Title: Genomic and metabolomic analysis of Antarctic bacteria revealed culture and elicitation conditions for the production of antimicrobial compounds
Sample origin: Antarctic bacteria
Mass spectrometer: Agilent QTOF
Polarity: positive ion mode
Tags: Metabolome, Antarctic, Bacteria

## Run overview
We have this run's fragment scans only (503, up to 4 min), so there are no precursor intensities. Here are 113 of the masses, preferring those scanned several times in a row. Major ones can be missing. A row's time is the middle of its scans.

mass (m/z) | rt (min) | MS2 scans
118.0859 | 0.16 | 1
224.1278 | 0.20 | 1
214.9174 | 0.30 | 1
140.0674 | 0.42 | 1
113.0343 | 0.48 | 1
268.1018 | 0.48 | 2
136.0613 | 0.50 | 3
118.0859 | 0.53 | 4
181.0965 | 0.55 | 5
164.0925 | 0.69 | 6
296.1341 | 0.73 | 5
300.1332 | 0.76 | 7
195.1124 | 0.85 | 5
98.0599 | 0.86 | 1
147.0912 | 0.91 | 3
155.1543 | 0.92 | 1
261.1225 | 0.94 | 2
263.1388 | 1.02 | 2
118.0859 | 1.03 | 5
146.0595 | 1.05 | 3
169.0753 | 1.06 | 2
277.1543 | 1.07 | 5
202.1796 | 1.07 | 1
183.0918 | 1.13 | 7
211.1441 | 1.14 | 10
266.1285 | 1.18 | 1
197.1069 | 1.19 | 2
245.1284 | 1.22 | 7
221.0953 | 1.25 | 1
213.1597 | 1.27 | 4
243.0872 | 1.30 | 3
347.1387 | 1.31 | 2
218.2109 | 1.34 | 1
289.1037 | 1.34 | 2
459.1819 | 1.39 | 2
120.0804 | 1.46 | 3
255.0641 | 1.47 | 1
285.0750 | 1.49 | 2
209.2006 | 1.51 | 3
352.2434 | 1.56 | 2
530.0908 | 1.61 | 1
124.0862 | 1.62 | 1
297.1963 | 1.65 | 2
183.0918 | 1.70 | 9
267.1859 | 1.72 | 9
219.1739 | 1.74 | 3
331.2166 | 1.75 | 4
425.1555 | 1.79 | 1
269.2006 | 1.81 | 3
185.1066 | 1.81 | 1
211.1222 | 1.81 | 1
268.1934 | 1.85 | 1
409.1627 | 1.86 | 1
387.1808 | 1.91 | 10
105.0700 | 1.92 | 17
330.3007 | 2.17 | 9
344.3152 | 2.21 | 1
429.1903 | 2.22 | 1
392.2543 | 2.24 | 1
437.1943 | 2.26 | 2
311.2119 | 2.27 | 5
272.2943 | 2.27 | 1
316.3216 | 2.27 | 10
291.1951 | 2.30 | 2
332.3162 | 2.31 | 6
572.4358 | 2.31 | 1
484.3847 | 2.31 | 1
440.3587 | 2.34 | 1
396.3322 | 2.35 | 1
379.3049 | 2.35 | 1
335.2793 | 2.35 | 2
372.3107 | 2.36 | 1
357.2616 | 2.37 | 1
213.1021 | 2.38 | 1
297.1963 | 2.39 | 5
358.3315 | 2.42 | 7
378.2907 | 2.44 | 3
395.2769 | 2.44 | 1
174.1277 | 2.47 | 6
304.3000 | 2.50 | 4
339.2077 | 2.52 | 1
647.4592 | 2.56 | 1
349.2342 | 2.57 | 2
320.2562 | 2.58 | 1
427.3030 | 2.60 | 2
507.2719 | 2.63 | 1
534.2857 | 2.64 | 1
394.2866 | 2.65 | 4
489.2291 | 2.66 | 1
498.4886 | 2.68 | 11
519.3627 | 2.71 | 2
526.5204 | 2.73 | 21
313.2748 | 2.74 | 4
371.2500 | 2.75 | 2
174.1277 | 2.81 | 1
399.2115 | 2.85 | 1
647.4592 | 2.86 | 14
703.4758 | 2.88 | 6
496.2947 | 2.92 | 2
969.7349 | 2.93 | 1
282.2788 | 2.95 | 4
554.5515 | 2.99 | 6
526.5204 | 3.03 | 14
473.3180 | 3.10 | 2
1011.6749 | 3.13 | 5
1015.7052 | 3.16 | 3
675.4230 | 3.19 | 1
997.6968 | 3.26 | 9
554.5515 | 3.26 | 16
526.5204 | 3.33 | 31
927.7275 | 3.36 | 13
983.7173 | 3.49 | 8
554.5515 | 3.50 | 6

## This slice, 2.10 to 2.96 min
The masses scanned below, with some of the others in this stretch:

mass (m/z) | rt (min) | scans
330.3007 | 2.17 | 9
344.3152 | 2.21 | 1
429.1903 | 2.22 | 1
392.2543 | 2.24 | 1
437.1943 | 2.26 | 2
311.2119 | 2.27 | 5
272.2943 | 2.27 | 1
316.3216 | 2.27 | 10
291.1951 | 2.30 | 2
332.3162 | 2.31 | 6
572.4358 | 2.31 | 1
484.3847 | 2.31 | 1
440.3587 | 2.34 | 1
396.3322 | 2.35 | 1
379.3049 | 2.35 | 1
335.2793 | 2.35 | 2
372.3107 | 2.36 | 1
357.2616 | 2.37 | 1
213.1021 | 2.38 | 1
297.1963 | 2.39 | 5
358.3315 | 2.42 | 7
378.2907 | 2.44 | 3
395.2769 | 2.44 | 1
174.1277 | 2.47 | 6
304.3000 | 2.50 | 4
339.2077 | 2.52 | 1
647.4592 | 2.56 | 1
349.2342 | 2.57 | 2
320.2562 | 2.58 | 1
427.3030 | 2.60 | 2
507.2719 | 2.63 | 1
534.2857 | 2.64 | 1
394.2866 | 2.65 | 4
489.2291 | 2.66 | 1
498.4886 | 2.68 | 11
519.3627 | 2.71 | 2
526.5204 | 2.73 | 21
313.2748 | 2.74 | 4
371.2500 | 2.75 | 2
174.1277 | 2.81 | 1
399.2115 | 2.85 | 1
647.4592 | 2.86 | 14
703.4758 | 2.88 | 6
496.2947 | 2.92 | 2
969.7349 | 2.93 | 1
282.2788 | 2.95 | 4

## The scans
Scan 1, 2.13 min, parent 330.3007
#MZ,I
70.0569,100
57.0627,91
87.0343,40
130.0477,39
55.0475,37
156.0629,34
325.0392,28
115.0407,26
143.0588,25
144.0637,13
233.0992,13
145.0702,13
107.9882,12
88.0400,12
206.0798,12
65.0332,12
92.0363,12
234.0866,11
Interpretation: Best ion formula, uncertain: C19H40NO3+. This scan alone may not settle the call. Some main peaks are unassigned, so the spectrum may be mixed.

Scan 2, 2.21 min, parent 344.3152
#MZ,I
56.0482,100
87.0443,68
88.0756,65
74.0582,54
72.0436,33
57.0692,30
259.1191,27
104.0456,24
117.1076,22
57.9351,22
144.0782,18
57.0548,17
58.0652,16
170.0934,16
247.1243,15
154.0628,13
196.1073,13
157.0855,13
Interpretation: Best ion formula, uncertain: C20H42NO3+.
Assigned peaks:
56.0482 C3H6N+
57.0692 C4H9+
58.0652 C3H8N+
72.0436 C3H6NO+
74.0582 C3H8NO+
87.0443 C4H7O2+
88.0756 C4H10NO+
157.0855 C8H13O3+

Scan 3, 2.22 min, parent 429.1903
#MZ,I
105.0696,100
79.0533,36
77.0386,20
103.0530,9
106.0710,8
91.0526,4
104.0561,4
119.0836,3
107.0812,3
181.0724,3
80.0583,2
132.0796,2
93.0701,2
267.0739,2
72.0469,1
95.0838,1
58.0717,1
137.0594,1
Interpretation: By mass alone: 77.0386 C6H5+. Tentative formulas, best first: C25H25N4O3+ 0.08. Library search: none.

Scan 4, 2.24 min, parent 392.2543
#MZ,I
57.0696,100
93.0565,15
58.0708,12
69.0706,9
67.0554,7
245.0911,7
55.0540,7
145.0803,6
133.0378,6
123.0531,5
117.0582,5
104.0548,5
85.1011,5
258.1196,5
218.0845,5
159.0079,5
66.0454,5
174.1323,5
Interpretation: Best ion formula, uncertain: C21H39KNO3+. Another ion of the same compound would help confirm this.
Assigned peaks:
55.0540 C4H7+
57.0696 C4H9+
67.0554 C5H7+
69.0706 C5H9+
85.1011 C6H13+

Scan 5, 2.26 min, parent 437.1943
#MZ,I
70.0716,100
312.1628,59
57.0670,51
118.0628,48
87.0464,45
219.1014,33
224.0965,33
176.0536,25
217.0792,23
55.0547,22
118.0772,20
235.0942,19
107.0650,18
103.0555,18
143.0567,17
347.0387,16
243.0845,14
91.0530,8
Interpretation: Best ion formula, uncertain: C24H30NaO6+. This scan alone may not settle the call. Some main peaks are unassigned, so the spectrum may be mixed.

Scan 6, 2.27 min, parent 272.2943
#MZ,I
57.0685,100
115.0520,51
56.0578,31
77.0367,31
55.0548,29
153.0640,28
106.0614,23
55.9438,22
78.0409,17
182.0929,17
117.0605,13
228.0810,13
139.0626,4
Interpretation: Best ion formula, uncertain: C17H38NO+. This scan alone may not settle the call. Some main peaks are unassigned, so the spectrum may be mixed.

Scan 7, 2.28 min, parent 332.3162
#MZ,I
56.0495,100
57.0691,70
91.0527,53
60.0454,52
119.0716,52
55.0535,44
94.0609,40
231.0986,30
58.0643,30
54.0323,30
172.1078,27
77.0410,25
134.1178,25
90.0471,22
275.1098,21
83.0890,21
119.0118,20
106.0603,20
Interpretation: The ion is C19H42NO3+. This scan alone may not settle the call.

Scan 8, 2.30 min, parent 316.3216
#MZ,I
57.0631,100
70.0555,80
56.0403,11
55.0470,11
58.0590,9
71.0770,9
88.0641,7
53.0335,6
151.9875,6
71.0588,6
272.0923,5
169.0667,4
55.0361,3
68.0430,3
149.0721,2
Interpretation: The ion is C19H42NO2+. This scan alone may not settle the call. Some main peaks are unassigned, so the spectrum may be mixed.

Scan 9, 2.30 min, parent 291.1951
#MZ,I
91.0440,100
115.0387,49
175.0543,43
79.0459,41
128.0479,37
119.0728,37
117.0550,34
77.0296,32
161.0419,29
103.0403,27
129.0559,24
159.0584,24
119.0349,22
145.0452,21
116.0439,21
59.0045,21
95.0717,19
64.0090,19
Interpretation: Best ion formula, uncertain: C18H27O3+. This scan alone may not settle the call. Some main peaks are unassigned, so the spectrum may be mixed.

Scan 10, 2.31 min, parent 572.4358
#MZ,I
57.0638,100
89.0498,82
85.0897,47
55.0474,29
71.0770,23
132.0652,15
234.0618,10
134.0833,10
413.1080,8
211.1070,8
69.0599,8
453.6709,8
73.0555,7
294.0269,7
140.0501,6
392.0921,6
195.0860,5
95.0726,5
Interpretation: The ion is C28H62NO10+. This scan alone may not settle the call. Some main peaks are unassigned, so the spectrum may be mixed.

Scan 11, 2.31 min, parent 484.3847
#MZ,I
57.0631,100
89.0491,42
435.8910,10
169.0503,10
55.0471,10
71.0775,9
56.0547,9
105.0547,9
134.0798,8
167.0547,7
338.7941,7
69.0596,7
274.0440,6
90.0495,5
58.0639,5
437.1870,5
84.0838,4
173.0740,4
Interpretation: The ion is C24H54NO8+. This scan alone may not settle the call. Some main peaks are unassigned, so the spectrum may be mixed.

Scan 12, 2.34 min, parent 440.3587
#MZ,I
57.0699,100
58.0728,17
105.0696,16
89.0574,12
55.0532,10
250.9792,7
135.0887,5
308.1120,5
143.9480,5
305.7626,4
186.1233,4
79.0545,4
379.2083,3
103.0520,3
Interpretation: Best ion formula, uncertain: C22H50NO7+.
Candidates for C22H46O7 [M+NH4]+, with the chance of each:
CCCCCCOCCOCCOCCOCCOCCOCCOCCCC, p=0.12
CCCCCCCCCCOCCOCCOCCOCCOCCOCCO, p=0.04
not listed, p=0.84
Assigned peaks:
55.0532 C4H7+
57.0699 C4H9+
105.0696 C8H9+

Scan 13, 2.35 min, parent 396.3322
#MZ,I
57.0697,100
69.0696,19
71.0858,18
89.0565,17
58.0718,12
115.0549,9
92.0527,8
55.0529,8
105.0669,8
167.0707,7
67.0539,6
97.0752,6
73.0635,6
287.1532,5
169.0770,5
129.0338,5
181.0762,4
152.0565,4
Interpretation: Likely formula C20H42O6 ([M+NH4]+, ion C20H46NO6+). This scan alone may not settle the call.
Candidates for C20H42O6 [M+NH4]+, with the chance of each:
2-[2-[2-[2-(2-decoxyethoxy)ethoxy]ethoxy]ethoxy]ethanol, CCCCCCCCCCOCCOCCOCCOCCOCCO, p=0.27
2-[2-[12-[2-(2-hydroxyethoxy)ethoxy]dodecoxy]ethoxy]ethanol, OCCOCCOCCCCCCCCCCCCOCCOCCO, p=0.06
not listed, p=0.67
Assigned peaks:
55.0529 C4H7+
57.0697 C4H9+
67.0539 C5H7+
69.0696 C5H9+
71.0858 C5H11+
73.0635 C4H9O+
115.0549 C9H7+

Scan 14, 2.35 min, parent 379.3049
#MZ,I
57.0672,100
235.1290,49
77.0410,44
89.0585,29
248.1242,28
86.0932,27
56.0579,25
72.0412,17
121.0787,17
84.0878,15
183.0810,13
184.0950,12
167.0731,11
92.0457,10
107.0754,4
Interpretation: Best ion formula, uncertain: C20H43O6+. Another ion of the same compound would help confirm this. Some main peaks are unassigned, so the spectrum may be mixed.

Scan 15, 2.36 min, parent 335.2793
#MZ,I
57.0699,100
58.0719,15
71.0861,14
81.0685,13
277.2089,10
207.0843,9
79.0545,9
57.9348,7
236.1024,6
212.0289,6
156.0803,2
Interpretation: Likely formula C18H38O5 ([M+H]+, ion C18H39O5+). Likely class: Organooxygen compounds. This scan alone may not settle the call.
Candidates for C18H38O5 [M+H]+, with the chance of each:
2-[2-[2-(2-decoxyethoxy)ethoxy]ethoxy]ethanol, CCCCCCCCCCOCCOCCOCCOCCO, p=0.13
1-[2-[2-[2-(2-butoxyethoxy)ethoxy]ethoxy]ethoxy]hexane, CCCCCCOCCOCCOCCOCCOCCCC, p=0.04
not listed, p=0.83
Assigned peaks:
57.0699 C4H9+
71.0861 C5H11+
79.0545 C6H7+
81.0685 C6H9+

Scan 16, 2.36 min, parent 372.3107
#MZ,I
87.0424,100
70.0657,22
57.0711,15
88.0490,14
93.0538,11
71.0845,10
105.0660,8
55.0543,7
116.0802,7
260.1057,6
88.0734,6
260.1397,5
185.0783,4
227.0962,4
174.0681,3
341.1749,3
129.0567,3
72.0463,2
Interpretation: Best ion formula, uncertain: C21H42NO4+.
Assigned peaks:
55.0543 C4H7+
57.0711 C4H9+
70.0657 C4H8N+
71.0845 C5H11+
87.0424 C4H7O2+
93.0538 C3H9O3+

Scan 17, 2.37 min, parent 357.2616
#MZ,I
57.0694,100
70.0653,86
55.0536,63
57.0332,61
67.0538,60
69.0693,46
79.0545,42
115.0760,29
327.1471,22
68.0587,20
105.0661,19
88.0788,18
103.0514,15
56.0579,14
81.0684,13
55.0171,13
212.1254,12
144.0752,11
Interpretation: Appears at about the same time as scan 15, and together they fit one molecule, C18H38O5, as [M+H]+ there and [M+Na]+ here. Going by this scan only: By mass alone: 79.0545 C6H7+, 70.0653 C4H8N+, 69.0693 C5H9+, 57.0694 C4H9+, 57.0332 C3H5O+, 55.0536 C4H7+, 55.0171 C3H3O+. Formula: undetermined. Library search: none.

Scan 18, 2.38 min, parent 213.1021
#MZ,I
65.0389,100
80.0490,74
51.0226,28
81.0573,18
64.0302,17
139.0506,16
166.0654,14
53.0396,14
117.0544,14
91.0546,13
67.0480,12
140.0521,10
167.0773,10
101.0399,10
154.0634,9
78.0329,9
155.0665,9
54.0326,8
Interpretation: Likely formula C13H12N2O ([M+H]+, ion C13H13N2O+). This scan alone may not settle the call.
Candidates for C13H12N2O [M+H]+, with the chance of each:
N-anilino-N-phenylformamide, O=CN(Nc1ccccc1)c1ccccc1, p=0.05
1,1-diphenylurea, NC(=O)N(c1ccccc1)c1ccccc1, p=0.04
1,3-Diphenylurea, O=C(Nc1ccccc1)Nc1ccccc1, p=0.03
not listed, p=0.88
Assigned peaks:
51.0226 C4H3+
53.0396 C4H5+
54.0326 C3H4N+
65.0389 C5H5+
78.0329 C5H4N+
80.0490 C5H6N+
91.0546 C7H7+
101.0399 C8H5+
154.0634 C11H8N+ (C2H5NO lost)
166.0654 C12H8N+ (CH5NO lost)

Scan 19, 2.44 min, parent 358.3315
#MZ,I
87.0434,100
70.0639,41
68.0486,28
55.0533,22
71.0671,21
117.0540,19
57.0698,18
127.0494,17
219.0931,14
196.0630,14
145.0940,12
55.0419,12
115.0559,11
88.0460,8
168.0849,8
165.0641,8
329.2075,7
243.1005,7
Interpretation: Best ion formula, uncertain: C21H44NO3+. This scan alone may not settle the call.
Assigned peaks:
55.0533 C4H7+
57.0698 C4H9+
68.0486 C4H6N+
70.0639 C4H8N+
87.0434 C4H7O2+
117.0540 C5H9O3+

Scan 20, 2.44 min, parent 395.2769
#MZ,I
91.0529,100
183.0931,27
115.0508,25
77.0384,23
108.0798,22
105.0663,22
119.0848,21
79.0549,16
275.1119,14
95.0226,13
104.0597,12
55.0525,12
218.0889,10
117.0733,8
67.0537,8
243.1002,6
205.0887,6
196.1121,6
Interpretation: Best ion formula, uncertain: C23H39O5+.
Candidates for C23H38O5 [M+H]+, with the chance of each:
Gemeprost, CCCCC(C)(C)C(O)C=CC1C(O)CC(=O)C1CCCCC=CC(=O)OC, p=0.36
not listed, p=0.64
Assigned peaks:
55.0525 C4H7+
67.0537 C5H7+
77.0384 C6H5+
79.0549 C6H7+
91.0529 C7H7+
119.0848 C9H11+

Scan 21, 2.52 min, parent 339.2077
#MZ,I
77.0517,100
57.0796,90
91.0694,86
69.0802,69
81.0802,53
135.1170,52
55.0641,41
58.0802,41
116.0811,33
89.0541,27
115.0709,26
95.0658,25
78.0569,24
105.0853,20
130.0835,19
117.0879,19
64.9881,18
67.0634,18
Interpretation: Best ion formula, uncertain: C21H27N2O2+. This scan alone may not settle the call. Some main peaks are unassigned, so the spectrum may be mixed.

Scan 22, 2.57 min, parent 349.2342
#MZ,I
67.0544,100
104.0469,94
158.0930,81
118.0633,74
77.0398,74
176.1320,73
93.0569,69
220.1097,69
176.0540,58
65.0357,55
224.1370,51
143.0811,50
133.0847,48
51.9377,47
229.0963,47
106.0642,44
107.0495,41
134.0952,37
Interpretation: By mass alone: 67.0544 C5H7+. Formula: undetermined. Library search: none.

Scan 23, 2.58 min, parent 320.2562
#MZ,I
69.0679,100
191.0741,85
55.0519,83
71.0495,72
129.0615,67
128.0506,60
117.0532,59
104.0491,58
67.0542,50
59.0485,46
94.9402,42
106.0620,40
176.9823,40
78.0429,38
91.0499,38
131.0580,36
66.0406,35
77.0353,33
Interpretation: By mass alone: 117.0532 C5H9O3+, 67.0542 C5H7+, 59.0485 C3H7O+. Formula: undetermined. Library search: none.

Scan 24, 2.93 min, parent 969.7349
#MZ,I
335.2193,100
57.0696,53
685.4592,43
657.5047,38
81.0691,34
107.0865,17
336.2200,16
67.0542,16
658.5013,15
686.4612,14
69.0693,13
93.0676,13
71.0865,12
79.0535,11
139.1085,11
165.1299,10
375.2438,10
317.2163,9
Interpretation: Best ion formula, uncertain: C57H102NaO10+.
Assigned peaks:
57.0696 C4H9+
67.0542 C5H7+
69.0693 C5H9+
71.0865 C5H11+
79.0535 C6H7+
81.0691 C6H9+
107.0865 C8H11+
139.1085 C7H16NaO+
685.4592 C39H66NaO8+

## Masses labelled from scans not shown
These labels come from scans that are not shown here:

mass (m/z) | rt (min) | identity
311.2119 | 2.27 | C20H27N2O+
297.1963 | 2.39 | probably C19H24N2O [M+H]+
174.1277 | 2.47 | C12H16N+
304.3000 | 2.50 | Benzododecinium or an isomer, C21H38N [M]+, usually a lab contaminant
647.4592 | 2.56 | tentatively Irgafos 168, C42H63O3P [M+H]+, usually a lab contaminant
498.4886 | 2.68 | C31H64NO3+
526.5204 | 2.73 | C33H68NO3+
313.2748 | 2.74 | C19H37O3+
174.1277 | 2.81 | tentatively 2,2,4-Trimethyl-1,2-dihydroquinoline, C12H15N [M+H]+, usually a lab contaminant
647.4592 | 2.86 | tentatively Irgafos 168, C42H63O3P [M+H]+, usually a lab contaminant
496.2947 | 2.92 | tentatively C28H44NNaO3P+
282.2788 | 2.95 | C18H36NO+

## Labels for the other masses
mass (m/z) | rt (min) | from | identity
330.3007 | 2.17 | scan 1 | tentatively C19H40NO3+ (the spectrum may be mixed)
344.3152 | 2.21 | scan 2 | tentatively C20H42NO3+
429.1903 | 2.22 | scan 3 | unassigned
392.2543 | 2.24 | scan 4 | tentatively C21H39KNO3+
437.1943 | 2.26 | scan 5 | tentatively C24H30NaO6+ (the spectrum may be mixed)
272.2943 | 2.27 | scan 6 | tentatively C17H38NO+ (the spectrum may be mixed)
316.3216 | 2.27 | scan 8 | probably C19H42NO2+ (the spectrum may be mixed)
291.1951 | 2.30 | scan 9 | tentatively C18H27O3+ (the spectrum may be mixed)
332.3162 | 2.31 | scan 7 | probably C19H42NO3+
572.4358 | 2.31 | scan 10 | probably C28H62NO10+ (the spectrum may be mixed)
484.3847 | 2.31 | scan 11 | probably C24H54NO8+ (the spectrum may be mixed)
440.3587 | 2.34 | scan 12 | tentatively C22H50NO7+
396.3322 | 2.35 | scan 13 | probably C20H42O6 [M+NH4]+
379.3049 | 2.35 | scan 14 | tentatively C20H43O6+ (the spectrum may be mixed)
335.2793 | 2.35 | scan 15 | probably C18H38O5 [M+H]+
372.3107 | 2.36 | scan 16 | tentatively C21H42NO4+
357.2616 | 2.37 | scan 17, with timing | probably [M+Na]+ of the molecule that gives 335.2793 (C18H38O5)
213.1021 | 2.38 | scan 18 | probably C13H12N2O [M+H]+
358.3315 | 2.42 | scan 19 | tentatively C21H44NO3+
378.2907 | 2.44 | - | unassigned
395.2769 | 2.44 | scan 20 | tentatively C23H39O5+
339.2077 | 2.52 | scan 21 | tentatively C21H27N2O2+ (the spectrum may be mixed)
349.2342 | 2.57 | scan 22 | unassigned
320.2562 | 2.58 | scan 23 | unassigned
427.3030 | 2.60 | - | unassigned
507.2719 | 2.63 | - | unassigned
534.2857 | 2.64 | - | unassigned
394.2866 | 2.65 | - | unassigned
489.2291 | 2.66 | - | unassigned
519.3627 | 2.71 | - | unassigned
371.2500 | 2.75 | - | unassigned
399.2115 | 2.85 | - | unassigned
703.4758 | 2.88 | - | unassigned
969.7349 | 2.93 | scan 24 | tentatively C57H102NaO10+

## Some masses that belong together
- At 2.35 min, 2 masses probably come from one molecule, C18H38O5: 335.2793 [M+H]+ and 357.2616 [M+Na]+.